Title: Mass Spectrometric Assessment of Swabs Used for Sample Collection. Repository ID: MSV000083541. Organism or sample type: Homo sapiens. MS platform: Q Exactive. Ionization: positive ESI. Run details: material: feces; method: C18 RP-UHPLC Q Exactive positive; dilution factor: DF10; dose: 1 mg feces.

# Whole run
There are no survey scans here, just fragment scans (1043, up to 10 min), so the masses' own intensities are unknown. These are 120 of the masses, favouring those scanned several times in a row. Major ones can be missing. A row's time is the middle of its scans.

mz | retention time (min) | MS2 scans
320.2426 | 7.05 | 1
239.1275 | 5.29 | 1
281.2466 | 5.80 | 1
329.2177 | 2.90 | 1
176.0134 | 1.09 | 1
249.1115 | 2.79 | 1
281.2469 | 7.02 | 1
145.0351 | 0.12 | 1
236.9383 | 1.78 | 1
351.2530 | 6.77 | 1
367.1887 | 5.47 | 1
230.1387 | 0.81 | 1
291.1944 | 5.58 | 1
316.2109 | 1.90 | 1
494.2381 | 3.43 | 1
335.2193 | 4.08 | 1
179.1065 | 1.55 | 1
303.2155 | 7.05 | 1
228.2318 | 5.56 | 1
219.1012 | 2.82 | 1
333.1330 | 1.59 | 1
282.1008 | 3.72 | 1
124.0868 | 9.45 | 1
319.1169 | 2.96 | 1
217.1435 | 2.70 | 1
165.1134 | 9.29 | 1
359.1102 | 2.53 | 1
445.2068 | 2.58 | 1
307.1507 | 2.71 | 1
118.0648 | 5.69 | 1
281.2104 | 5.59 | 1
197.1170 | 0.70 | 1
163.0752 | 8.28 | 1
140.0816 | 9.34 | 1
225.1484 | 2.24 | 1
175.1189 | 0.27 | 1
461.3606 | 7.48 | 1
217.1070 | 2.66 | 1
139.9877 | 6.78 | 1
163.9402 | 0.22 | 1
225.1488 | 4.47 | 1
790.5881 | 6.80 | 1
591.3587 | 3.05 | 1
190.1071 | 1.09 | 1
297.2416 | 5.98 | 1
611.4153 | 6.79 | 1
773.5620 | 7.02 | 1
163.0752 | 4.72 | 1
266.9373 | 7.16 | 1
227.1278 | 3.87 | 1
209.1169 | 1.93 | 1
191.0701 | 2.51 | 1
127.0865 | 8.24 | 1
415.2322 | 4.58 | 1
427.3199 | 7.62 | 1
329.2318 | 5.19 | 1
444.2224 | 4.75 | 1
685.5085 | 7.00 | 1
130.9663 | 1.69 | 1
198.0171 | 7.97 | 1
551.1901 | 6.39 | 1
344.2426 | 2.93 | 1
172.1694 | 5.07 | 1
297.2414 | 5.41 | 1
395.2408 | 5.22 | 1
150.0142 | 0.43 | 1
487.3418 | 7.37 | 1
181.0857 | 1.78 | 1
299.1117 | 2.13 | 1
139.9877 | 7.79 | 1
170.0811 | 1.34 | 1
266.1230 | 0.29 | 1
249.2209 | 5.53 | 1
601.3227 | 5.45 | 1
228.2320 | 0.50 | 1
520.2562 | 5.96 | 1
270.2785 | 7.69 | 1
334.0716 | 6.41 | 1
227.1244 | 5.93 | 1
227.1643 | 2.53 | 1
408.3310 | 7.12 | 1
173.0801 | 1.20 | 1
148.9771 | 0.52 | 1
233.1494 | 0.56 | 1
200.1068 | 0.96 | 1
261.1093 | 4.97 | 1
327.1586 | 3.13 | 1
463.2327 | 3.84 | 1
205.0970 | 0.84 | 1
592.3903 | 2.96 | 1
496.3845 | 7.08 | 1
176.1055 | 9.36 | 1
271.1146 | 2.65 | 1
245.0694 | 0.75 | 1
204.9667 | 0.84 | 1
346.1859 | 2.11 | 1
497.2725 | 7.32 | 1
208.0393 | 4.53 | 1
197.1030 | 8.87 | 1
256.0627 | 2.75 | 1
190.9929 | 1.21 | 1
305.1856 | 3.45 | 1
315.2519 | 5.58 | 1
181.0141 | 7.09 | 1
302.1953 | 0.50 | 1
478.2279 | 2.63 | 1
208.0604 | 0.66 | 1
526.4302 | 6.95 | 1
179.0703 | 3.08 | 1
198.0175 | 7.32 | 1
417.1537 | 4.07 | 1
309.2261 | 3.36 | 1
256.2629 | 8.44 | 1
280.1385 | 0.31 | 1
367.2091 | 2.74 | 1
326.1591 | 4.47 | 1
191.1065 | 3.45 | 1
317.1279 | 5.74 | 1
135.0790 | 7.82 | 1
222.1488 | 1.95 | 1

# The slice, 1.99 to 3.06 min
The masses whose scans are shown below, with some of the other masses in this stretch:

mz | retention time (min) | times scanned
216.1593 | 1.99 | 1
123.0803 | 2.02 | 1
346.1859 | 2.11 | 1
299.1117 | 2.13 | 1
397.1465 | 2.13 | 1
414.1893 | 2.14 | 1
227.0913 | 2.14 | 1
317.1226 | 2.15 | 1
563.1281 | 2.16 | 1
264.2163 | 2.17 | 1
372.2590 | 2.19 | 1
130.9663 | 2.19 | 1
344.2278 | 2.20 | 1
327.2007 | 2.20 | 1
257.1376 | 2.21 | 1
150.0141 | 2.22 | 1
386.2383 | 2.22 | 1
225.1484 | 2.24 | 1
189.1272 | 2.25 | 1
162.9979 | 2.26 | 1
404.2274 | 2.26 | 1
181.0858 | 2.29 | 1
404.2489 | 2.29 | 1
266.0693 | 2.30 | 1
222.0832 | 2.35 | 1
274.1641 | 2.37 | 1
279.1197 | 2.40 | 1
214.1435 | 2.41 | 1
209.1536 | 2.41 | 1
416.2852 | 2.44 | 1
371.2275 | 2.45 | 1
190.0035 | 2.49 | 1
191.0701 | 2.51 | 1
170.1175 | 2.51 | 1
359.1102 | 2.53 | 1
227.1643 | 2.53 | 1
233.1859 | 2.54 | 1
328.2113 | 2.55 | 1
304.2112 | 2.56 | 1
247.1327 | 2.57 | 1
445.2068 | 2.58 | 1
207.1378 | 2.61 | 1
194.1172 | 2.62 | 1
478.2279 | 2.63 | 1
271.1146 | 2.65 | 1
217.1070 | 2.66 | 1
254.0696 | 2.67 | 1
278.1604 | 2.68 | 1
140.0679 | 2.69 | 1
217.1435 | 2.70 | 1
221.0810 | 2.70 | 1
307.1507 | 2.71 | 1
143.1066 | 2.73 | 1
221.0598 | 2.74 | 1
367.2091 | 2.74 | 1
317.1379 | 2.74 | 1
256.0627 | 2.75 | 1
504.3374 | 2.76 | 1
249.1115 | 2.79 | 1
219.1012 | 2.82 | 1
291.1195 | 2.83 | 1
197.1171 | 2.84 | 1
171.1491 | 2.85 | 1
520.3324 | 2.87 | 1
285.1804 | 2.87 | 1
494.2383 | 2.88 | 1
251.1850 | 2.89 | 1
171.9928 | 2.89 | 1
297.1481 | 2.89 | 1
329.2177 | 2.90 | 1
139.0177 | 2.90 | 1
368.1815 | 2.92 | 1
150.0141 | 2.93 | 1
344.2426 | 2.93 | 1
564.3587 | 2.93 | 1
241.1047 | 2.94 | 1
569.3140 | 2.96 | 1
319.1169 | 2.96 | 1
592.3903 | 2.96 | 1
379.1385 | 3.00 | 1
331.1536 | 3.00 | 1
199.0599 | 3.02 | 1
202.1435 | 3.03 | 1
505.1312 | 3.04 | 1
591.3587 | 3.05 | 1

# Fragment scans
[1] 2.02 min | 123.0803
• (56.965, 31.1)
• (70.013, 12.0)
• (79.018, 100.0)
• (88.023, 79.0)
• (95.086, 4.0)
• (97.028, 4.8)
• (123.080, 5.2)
Ion C8H11O+, likely [M+H]+ of C8H10O; structure open. Much of the strong signal is not assigned to this ion.

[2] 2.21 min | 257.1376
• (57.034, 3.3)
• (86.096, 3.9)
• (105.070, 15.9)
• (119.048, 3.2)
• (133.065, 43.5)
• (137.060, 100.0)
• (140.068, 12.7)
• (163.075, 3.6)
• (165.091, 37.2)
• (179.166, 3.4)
Tentatively 2-[4-(3-Hydroxypropyl)-2-methoxyphenoxy]-1,3-propanediol, COc1cc(CCCO)ccc1OC(CO)CO (C13H20O5, [M+H]+).
Structure candidates for C13H20O5 [M+H]+, most likely first:
- 0.64 2-[4-(3-Hydroxypropyl)-2-methoxyphenoxy]-1,3-propanediol, COc1cc(CCCO)ccc1OC(CO)CO
- 0.36 other
Assigned peaks:
- m/z 105.070 C8H9+
- m/z 133.065 C9H9O+
- m/z 137.060 C8H9O2+
- m/z 165.091 C10H13O2+ loss of C3H8O3

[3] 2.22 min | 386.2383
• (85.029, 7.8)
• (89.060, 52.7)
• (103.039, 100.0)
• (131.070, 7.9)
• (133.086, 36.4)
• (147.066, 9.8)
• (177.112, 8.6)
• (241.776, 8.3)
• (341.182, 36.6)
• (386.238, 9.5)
Ion C16H36NO9+, likely [M+NH4]+ of C16H32O9; structure open.
Structure candidates for C16H32O9 [M+NH4]+, most likely first:
- 0.15 CCOC(=O)COCCOCCOCCOCCOCCOCCO
- 0.85 other
Assigned peaks:
- m/z 85.029 C4H5O2+
- m/z 89.060 C4H9O2+
- m/z 103.039 C4H7O3+
- m/z 131.070 C6H11O3+
- m/z 133.086 C6H13O3+
- m/z 147.066 C6H11O4+
- m/z 177.112 C8H17O4+
- m/z 341.182 C14H29O9+ loss of C2H7N
- m/z 386.238 C16H36NO9+ (precursor)

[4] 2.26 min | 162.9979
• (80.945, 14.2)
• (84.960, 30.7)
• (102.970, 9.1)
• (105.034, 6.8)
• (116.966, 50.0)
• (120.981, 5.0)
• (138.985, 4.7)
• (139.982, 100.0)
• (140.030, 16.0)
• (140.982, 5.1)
Reads as inorganic or metal-containing ion. This scan alone may not settle the call.

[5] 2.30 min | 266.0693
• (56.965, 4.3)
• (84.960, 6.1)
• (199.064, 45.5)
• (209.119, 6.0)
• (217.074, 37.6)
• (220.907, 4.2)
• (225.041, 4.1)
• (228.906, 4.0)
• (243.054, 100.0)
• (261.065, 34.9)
Reads as metal adduct ion.

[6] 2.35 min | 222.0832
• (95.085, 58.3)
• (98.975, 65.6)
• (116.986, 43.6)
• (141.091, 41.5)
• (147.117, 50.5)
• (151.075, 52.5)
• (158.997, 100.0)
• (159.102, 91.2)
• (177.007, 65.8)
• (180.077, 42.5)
Formula: undetermined. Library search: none.

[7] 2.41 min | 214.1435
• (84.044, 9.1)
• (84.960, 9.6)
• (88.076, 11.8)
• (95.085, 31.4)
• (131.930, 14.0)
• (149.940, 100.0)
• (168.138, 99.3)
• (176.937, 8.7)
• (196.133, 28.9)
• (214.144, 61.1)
The ion is C11H20NO3+.
Assigned peaks:
- m/z 84.044 C4H6NO+
- m/z 88.076 C4H10NO+
- m/z 95.085 C7H11+
- m/z 168.138 C10H18NO+ loss of CH2O2
- m/z 196.133 C11H18NO2+ loss of H2O
- m/z 214.144 C11H20NO3+ (precursor)

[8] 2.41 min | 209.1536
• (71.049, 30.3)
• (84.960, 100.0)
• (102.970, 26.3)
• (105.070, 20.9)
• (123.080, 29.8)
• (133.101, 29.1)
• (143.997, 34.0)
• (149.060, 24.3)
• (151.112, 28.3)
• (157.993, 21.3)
Ion formula probably C13H21O2+.

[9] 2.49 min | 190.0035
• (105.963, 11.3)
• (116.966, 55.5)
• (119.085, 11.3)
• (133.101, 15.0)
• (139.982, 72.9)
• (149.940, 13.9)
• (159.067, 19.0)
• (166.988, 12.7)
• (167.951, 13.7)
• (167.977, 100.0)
Reads as inorganic or metal-containing ion.

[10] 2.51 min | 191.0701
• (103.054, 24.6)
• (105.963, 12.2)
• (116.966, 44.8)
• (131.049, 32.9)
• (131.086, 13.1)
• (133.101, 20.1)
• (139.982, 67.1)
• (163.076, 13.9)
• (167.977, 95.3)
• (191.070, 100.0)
Ion formula probably C11H11O3+. Much of the strong signal is not assigned to this ion.

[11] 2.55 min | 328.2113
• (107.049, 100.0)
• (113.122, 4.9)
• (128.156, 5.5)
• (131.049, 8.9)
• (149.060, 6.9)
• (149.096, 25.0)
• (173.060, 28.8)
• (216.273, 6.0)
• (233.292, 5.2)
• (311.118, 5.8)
Ranked ion formulas (unconfirmed): C17H30NO5+ 0.77. Under C17H30NO5+: peaks explained: 173.060 C11H9O2+, 149.096 C10H13O+, 149.060 C9H9O2+, 131.049 C9H7O+, 107.049 C7H7O+. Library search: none.

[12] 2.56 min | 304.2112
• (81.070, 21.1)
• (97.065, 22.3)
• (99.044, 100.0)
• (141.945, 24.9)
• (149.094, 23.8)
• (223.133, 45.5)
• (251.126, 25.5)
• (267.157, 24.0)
Ion formula probably C15H30NO5+.
Assigned peaks:
- m/z 81.070 C6H9+
- m/z 97.065 C6H9O+
- m/z 99.044 C5H7O2+
- m/z 223.133 C13H19O3+

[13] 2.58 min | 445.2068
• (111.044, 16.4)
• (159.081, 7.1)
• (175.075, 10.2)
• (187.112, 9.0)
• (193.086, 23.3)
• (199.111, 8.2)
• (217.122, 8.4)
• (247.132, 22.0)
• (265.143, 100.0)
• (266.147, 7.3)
C21H32O10, [M+H]+, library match (level 2). SMILES CC(C=CC1(O)C2(C)COC1(C)CC(OC1OC(CO)C(O)C(O)C1O)C2)=CC(=O)O Stereochemistry is not determined.
Assigned peaks:
- m/z 111.044 C6H7O2+
- m/z 159.081 C11H11O+
- m/z 175.075 C11H11O2+
- m/z 187.112 C13H15O+
- m/z 193.086 C11H13O3+
- m/z 199.111 C14H15O+
- m/z 217.122 C14H17O2+
- m/z 247.132 C15H19O3+
- m/z 265.143 C15H21O4+

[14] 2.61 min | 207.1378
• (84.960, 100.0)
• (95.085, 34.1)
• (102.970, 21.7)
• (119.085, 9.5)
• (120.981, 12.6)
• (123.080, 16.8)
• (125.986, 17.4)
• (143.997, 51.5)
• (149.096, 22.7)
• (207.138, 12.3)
The ion is C13H19O2+. Much of the strong signal is not assigned to this ion.

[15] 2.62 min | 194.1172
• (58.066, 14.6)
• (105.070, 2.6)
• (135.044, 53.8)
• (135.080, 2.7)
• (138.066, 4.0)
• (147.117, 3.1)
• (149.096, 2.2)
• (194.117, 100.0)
Tentatively (4-carboxyphenyl)methyl-trimethylazanium, C[N+](C)(C)Cc1ccc(C(=O)O)cc1 or a related isomer (C11H16NO2, [M]+).
Structure candidates for C11H16NO2 [M]+, most likely first:
- 0.34 (4-carboxyphenyl)methyl-trimethylazanium, C[N+](C)(C)Cc1ccc(C(=O)O)cc1
- 0.06 (3-carboxyphenyl)methyl-trimethylazanium, C[N+](C)(C)Cc1cccc(C(=O)O)c1
- 0.60 other
Assigned peaks:
- m/z 58.066 C3H8N+
- m/z 105.070 C8H9+ loss of C3H7NO2
- m/z 135.044 C8H7O2+ loss of C3H9N
- m/z 135.080 C9H11O+ loss of C2H5NO
- m/z 149.096 C10H13O+ loss of CH3NO
- m/z 194.117 C11H16NO2+ (precursor)

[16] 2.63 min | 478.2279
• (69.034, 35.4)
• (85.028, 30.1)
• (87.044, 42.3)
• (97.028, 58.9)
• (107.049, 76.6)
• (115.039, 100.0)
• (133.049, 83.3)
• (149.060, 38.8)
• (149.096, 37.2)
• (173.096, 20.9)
Level 2: C21H32O11 | [M+NH4]+ | CC(CCc1ccc(O)cc1)OC1OC(COC2OCC(O)(CO)C2O)C(O)C(O)C1O Stereochemistry is not determined.
Assigned peaks:
- m/z 69.034 C4H5O+
- m/z 85.028 C4H5O2+
- m/z 87.044 C4H7O2+
- m/z 97.028 C5H5O2+
- m/z 107.049 C7H7O+
- m/z 115.039 C5H7O3+
- m/z 133.049 C5H9O4+
- m/z 149.060 C9H9O2+
- m/z 149.096 C10H13O+
- m/z 173.096 C12H13O+

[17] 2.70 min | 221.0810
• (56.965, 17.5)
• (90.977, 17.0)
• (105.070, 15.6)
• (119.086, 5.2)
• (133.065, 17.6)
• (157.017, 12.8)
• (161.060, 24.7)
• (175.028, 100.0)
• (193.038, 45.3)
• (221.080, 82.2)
The ion is C12H13O4+. This scan alone may not settle the call. Much of the strong signal is not assigned to this ion.

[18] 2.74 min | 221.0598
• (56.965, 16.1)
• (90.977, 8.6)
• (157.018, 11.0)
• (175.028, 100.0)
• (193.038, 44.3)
Ion formula probably C10H10ClN4+. This scan alone may not settle the call. Much of the strong signal is not assigned to this ion.

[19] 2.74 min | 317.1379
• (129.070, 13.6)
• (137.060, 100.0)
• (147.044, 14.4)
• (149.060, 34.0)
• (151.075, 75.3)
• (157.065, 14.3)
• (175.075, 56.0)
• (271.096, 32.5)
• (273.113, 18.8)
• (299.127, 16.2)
The ion is C18H21O5+.
Assigned peaks:
- m/z 129.070 C10H9+
- m/z 137.060 C8H9O2+
- m/z 147.044 C9H7O2+
- m/z 149.060 C9H9O2+
- m/z 151.075 C9H11O2+
- m/z 157.065 C11H9O+
- m/z 175.075 C11H11O2+
- m/z 271.096 C16H15O4+ loss of C2H6O
- m/z 273.113 C16H17O4+ loss of C2H4O
- m/z 299.127 C18H19O4+ loss of H2O

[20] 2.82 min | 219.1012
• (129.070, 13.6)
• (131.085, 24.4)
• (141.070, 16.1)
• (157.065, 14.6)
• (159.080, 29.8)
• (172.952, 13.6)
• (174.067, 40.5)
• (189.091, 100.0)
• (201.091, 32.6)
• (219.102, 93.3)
The ion is C13H15O3+.
Assigned peaks:
- m/z 129.070 C10H9+ loss of C3H6O3
- m/z 131.085 C10H11+ loss of C3H4O3
- m/z 141.070 C11H9+ loss of C2H6O3
- m/z 157.065 C11H9O+ loss of C2H6O2
- m/z 159.080 C11H11O+ loss of C2H4O2
- m/z 174.067 C11H10O2+•
- m/z 189.091 C12H13O2+ loss of CH2O
- m/z 201.091 C13H13O2+ loss of H2O
- m/z 219.102 C13H15O3+ (precursor)

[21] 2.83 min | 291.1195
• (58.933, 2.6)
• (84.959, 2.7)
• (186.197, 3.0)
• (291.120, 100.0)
The ion is C14H20NaO5+. Another ion of the same compound would help confirm this.

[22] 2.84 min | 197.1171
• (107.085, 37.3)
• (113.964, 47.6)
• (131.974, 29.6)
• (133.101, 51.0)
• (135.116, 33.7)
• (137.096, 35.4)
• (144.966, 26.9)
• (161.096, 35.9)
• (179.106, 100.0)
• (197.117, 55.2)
Tentatively Loliolide, CC1(C)CC(O)CC2(C)OC(=O)C=C12 (C11H16O3, [M+H]+).
Structure candidates for C11H16O3 [M+H]+, most likely first:
- 0.56 Loliolide, CC1(C)CC(O)CC2(C)OC(=O)C=C12
- 0.04 Cancrolide B, CC=CCC1=C(CC(C)O)C(=O)OC1
- 0.03 C=C(C)C1CCC2(C)OC(=O)CC2O1
- 0.37 other
Assigned peaks:
- m/z 107.085 C8H11+ loss of C3H6O3
- m/z 133.101 C10H13+ loss of CH2O2 + H2O
- m/z 135.116 C10H15+ loss of CH2O3
- m/z 137.096 C9H13O+ loss of C2H4O2
- m/z 161.096 C11H13O+ loss of 2 H2O
- m/z 179.106 C11H15O2+ loss of H2O
- m/z 197.117 C11H17O3+ (precursor)

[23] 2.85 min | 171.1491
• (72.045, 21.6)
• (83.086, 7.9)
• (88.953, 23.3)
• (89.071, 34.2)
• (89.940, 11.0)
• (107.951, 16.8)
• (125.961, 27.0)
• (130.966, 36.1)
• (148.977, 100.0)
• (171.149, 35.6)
Ion formula probably C9H19N2O+. Much of the strong signal is not assigned to this ion.

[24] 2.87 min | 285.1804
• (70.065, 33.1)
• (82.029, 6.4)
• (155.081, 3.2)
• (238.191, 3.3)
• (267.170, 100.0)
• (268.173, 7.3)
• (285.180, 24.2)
The ion is C14H25N2O4+.
Assigned peaks:
- m/z 70.065 C4H8N+
- m/z 82.029 C4H4NO+
- m/z 267.170 C14H23N2O3+ loss of H2O
- m/z 285.180 C14H25N2O4+ (precursor)

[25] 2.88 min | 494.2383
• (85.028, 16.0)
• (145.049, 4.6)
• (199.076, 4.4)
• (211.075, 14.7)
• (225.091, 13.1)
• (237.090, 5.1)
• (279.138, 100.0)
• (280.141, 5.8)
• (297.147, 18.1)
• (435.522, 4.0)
Ion C25H36NO9+, likely [M+NH4]+ of C25H32O9; structure open. Much of the strong signal is not assigned to this ion.

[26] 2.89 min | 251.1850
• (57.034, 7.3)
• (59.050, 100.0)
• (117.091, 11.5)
Tentatively Tetrapropylene glycol, CC(O)COC(C)COC(C)COC(C)CO (C12H26O5, [M+H]+). Likely class: Organooxygen compounds.
Structure candidates for C12H26O5 [M+H]+, most likely first:
- 0.52 Tetrapropylene glycol, CC(O)COC(C)COC(C)COC(C)CO
- 0.07 CC(O)COCC(C)OC(C)COCC(C)O
- 0.06 1-[2-[2-(2-hydroxypropoxy)propoxy]propoxy]propan-2-ol, CC(O)COCC(C)OCC(C)OCC(C)O
- 0.04 3-[3-[3-(3-hydroxypropoxy)propoxy]propoxy]propan-1-ol, OCCCOCCCOCCCOCCCO
- 0.31 other
Assigned peaks:
- m/z 57.034 C3H5O+
- m/z 59.050 C3H7O+
- m/z 117.091 C6H13O2+

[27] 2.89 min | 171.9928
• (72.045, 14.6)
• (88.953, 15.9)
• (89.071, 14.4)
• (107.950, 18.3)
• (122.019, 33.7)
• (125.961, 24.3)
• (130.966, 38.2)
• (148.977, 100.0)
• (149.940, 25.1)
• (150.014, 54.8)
Reads as inorganic or metal-containing ion.

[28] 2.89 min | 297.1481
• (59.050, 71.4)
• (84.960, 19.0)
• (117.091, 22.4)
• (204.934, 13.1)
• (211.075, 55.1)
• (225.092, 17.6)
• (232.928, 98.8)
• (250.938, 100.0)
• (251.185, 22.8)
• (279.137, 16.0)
The ion is C19H21O3+. This scan alone may not settle the call.

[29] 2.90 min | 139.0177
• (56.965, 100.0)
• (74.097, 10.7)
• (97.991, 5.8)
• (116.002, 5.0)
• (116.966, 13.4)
Reads as inorganic or metal-containing ion.

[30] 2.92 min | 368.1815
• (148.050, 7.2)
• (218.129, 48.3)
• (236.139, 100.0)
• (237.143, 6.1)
Ion C17H26N3O6+, likely [M+H]+ of C17H25N3O6; structure open.
Structure candidates for C17H25N3O6 [M+H]+, most likely first:
- 0.15 CCCCCC(O)c1cnc2ccn(C3OC(CO)C(O)C3O)c(=O)n12 (in silico)
- 0.85 other
Assigned peaks:
- m/z 148.050 C7H6N3O+
- m/z 218.129 C12H16N3O+
- m/z 236.139 C12H18N3O2+

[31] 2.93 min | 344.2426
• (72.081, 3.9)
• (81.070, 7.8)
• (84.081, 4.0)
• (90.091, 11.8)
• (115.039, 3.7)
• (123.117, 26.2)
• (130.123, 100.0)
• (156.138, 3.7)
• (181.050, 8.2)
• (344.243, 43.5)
Ion C18H34NO5+, likely [M+H]+ of C18H33NO5; structure open.
Assigned peaks:
- m/z 81.070 C6H9+
- m/z 84.081 C5H10N+
- m/z 90.091 C4H12NO+
- m/z 123.117 C9H15+
- m/z 130.123 C7H16NO+
- m/z 181.050 C9H9O4+
- m/z 344.243 C18H34NO5+ (precursor)

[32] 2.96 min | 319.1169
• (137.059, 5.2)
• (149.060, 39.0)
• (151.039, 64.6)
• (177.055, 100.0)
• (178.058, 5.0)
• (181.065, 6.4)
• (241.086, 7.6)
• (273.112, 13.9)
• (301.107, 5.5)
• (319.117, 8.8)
Ion C17H19O6+, likely [M+H]+ of C17H18O6; structure open.
Structure candidates for C17H18O6 [M+H]+, most likely first:
- 0.41 COc1cc(C(=O)C(CO)c2ccc(O)c(OC)c2)ccc1O
- 0.18 Erone, COc1cc(C(=O)C(CO)Oc2ccccc2OC)ccc1O
- 0.07 COc1ccc(C(=O)C(O)Cc2ccc(O)c(OC)c2)c(O)c1
- 0.04 COc1ccc(O)c(C(=O)C(CO)c2ccc(OC)c(O)c2)c1
- 0.30 other
Assigned peaks:
- m/z 137.059 C8H9O2+
- m/z 149.060 C9H9O2+
- m/z 151.039 C8H7O3+
- m/z 177.055 C10H9O3+
- m/z 181.065 C13H9O+
- m/z 241.086 C15H13O3+ loss of C2H6O3
- m/z 273.112 C16H17O4+ loss of CH2O2
- m/z 301.107 C17H17O5+ loss of H2O
- m/z 319.117 C17H19O6+ (precursor)

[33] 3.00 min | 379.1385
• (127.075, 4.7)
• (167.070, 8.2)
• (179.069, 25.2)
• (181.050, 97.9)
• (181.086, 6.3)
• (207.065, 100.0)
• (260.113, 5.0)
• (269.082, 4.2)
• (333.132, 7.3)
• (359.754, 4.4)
Ion C19H23O8+, likely [M+H]+ of C19H22O8; structure open.
Structure candidates for C19H22O8 [M+H]+, most likely first:
- 0.15 COc1cc(C(=O)C(CO)c2cc(OC)c(O)c(OC)c2)cc(OC)c1O
- 0.07 COc1cc(C(=O)C(CO)Oc2c(OC)cccc2OC)cc(OC)c1O
- 0.78 other
Assigned peaks:
- m/z 127.075 C7H11O2+
- m/z 167.070 C9H11O3+
- m/z 179.069 C10H11O3+
- m/z 181.050 C9H9O4+
- m/z 181.086 C10H13O3+
- m/z 207.065 C11H11O4+
- m/z 269.082 C16H13O4+
- m/z 333.132 C18H21O6+ loss of CH2O2

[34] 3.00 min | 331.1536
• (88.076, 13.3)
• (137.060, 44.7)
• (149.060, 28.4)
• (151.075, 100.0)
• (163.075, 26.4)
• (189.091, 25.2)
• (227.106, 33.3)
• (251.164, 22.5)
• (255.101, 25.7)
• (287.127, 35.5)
The ion is C19H23O5+.
Assigned peaks:
- m/z 137.060 C8H9O2+
- m/z 149.060 C9H9O2+
- m/z 151.075 C9H11O2+
- m/z 163.075 C10H11O2+
- m/z 189.091 C12H13O2+
- m/z 227.106 C15H15O2+
- m/z 255.101 C16H15O3+ loss of C3H8O2
- m/z 287.127 C17H19O4+ loss of C2H4O

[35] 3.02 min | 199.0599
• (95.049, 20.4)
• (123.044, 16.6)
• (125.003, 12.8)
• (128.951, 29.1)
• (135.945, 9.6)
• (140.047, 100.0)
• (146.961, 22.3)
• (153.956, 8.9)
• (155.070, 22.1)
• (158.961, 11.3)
Tentatively Syringic acid, COc1cc(C(=O)O)cc(OC)c1O or a related isomer (C9H10O5, [M+H]+).
Structure candidates for C9H10O5 [M+H]+, most likely first:
- 0.42 Syringic acid, COc1cc(C(=O)O)cc(OC)c1O
- 0.18 3-Hydroxy-4,5-dimethoxybenzoic acid, COc1cc(C(=O)O)cc(O)c1OC
- 0.40 other
Assigned peaks:
- m/z 95.049 C6H7O+
- m/z 123.044 C7H7O2+ loss of C2H4O3
- m/z 140.047 C7H8O3+•
- m/z 155.070 C8H11O3+ loss of CO2

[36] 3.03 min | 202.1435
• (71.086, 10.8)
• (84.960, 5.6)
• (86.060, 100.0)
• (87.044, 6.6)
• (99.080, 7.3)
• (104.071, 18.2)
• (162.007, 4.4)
Tentatively GABA-C6:0, CCCCCC(=O)NCCCC(=O)O or a related isomer (C10H19NO3, [M+H]+). This structure is predicted, not taken from a compound database.
Assigned peaks:
- m/z 71.086 C5H11+
- m/z 86.060 C4H8NO+
- m/z 87.044 C4H7O2+
- m/z 99.080 C6H11O+
- m/z 104.071 C4H10NO2+ loss of C6H10O

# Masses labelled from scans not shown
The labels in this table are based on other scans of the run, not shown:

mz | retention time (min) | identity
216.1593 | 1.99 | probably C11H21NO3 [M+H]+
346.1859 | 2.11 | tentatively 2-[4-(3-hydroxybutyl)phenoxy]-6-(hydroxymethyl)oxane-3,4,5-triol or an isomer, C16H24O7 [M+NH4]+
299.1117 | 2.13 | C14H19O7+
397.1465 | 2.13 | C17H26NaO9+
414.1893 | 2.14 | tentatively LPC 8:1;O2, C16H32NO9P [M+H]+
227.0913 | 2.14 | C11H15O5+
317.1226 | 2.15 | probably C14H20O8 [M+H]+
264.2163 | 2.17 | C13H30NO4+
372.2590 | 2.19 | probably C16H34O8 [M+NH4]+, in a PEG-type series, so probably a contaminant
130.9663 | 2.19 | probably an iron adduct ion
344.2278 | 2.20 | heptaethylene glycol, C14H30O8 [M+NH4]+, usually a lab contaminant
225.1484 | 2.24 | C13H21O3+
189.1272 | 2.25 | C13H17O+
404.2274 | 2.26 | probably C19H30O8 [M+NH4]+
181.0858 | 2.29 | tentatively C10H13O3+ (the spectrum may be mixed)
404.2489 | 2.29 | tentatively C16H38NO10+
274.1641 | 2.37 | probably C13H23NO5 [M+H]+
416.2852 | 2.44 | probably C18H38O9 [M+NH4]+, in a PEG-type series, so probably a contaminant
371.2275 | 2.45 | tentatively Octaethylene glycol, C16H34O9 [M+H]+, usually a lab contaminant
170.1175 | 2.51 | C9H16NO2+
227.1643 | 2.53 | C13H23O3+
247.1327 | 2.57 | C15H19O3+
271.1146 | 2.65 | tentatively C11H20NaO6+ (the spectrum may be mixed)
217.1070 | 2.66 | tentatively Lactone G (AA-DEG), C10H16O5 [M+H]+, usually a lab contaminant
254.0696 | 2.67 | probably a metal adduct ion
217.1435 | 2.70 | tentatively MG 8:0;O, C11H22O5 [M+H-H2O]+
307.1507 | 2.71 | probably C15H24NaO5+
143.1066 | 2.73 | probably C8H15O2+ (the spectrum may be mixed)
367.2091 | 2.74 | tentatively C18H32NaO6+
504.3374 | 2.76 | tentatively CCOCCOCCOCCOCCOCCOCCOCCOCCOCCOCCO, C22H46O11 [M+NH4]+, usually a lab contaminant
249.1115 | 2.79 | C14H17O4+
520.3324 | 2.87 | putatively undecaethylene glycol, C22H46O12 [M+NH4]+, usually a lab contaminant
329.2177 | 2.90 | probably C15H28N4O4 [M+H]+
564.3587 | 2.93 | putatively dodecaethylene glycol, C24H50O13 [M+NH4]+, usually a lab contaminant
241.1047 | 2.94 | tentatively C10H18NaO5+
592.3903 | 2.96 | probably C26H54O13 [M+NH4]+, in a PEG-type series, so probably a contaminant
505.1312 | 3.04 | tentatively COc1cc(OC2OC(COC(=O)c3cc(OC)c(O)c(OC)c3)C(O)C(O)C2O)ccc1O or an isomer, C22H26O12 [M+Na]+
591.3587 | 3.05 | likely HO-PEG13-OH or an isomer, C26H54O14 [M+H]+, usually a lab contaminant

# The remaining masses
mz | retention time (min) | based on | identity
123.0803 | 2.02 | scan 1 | probably C8H10O [M+H]+ (the spectrum may be mixed)
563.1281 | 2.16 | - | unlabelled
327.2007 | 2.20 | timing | probably [M+H]+ of the molecule that gives 344.2278 (heptaethylene glycol), usually a lab contaminant
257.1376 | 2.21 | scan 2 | tentatively 2-[4-(3-Hydroxypropyl)-2-methoxyphenoxy]-1,3-propanediol, C13H20O5 [M+H]+
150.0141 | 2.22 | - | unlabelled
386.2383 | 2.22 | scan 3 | probably C16H32O9 [M+NH4]+
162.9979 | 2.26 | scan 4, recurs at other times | probably an inorganic or metal-containing ion (perhaps background, or a peak's tail)
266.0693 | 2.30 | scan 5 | probably a metal adduct ion
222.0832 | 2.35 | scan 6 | unlabelled
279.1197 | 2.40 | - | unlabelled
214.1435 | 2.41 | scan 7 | C11H20NO3+
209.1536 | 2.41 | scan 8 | tentatively C13H21O2+
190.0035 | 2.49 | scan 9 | probably an inorganic or metal-containing ion
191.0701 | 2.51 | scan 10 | tentatively C11H11O3+ (the spectrum may be mixed)
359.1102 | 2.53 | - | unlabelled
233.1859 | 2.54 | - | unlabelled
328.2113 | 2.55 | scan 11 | unlabelled
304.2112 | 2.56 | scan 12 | tentatively C15H30NO5+
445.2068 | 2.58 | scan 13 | putatively CC(C=CC1(O)C2(C)COC1(C)CC(OC1OC(CO)C(O)C(O)C1O)C2)=CC(=O)O or an isomer, C21H32O10 [M+H]+
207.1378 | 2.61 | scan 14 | probably C13H19O2+ (the spectrum may be mixed)
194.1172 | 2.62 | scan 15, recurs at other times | tentatively (4-carboxyphenyl)methyl-trimethylazanium or an isomer, C11H16NO2 [M]+, usually a lab contaminant (perhaps background, or a peak's tail)
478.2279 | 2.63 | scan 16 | putatively CC(CCc1ccc(O)cc1)OC1OC(COC2OCC(O)(CO)C2O)C(O)C(O)C1O or an isomer, C21H32O11 [M+NH4]+
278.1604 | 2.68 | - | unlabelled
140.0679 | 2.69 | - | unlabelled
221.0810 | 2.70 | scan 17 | probably C12H13O4+ (the spectrum may be mixed)
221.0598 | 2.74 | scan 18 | tentatively C10H10ClN4+ (the spectrum may be mixed)
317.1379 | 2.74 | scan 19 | C18H21O5+
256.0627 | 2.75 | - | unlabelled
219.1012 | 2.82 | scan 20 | C13H15O3+
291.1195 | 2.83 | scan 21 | probably C14H20NaO5+
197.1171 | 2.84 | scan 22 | tentatively Loliolide, C11H16O3 [M+H]+
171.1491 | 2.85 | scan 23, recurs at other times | tentatively C9H19N2O+ (the spectrum may be mixed) (perhaps background, or a peak's tail)
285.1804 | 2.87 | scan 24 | C14H25N2O4+
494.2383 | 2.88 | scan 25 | probably C25H32O9 [M+NH4]+ (the spectrum may be mixed)
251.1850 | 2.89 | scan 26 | tentatively Tetrapropylene glycol, C12H26O5 [M+H]+, usually a lab contaminant
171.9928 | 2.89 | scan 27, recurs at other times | probably an inorganic or metal-containing ion (perhaps background, or a peak's tail)
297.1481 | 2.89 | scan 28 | probably C19H21O3+
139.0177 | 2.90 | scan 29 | probably an inorganic or metal-containing ion
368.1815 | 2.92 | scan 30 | probably C17H25N3O6 [M+H]+
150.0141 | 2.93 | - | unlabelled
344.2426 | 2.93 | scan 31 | probably C18H33NO5 [M+H]+
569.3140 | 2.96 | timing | probably [M+Na]+ of the molecule that gives 564.3587 (putatively dodecaethylene glycol), usually a lab contaminant
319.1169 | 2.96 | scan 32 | probably C17H18O6 [M+H]+
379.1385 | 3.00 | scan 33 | probably C19H22O8 [M+H]+
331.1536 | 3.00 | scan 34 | C19H23O5+
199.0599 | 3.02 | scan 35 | tentatively Syringic acid or an isomer, C9H10O5 [M+H]+
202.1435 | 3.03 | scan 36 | tentatively GABA-C6:0 or an isomer, C10H19NO3 [M+H]+

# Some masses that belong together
- At 2.20 min, 2 masses probably come from one molecule, heptaethylene glycol (C14H30O8), usually a lab contaminant: 344.2278 [M+NH4]+ and 327.2007 [M+H]+.
- At 2.93 min, 2 masses probably come from one molecule, putatively dodecaethylene glycol (C24H50O13), usually a lab contaminant: 564.3587 [M+NH4]+ and 569.3140 [M+Na]+.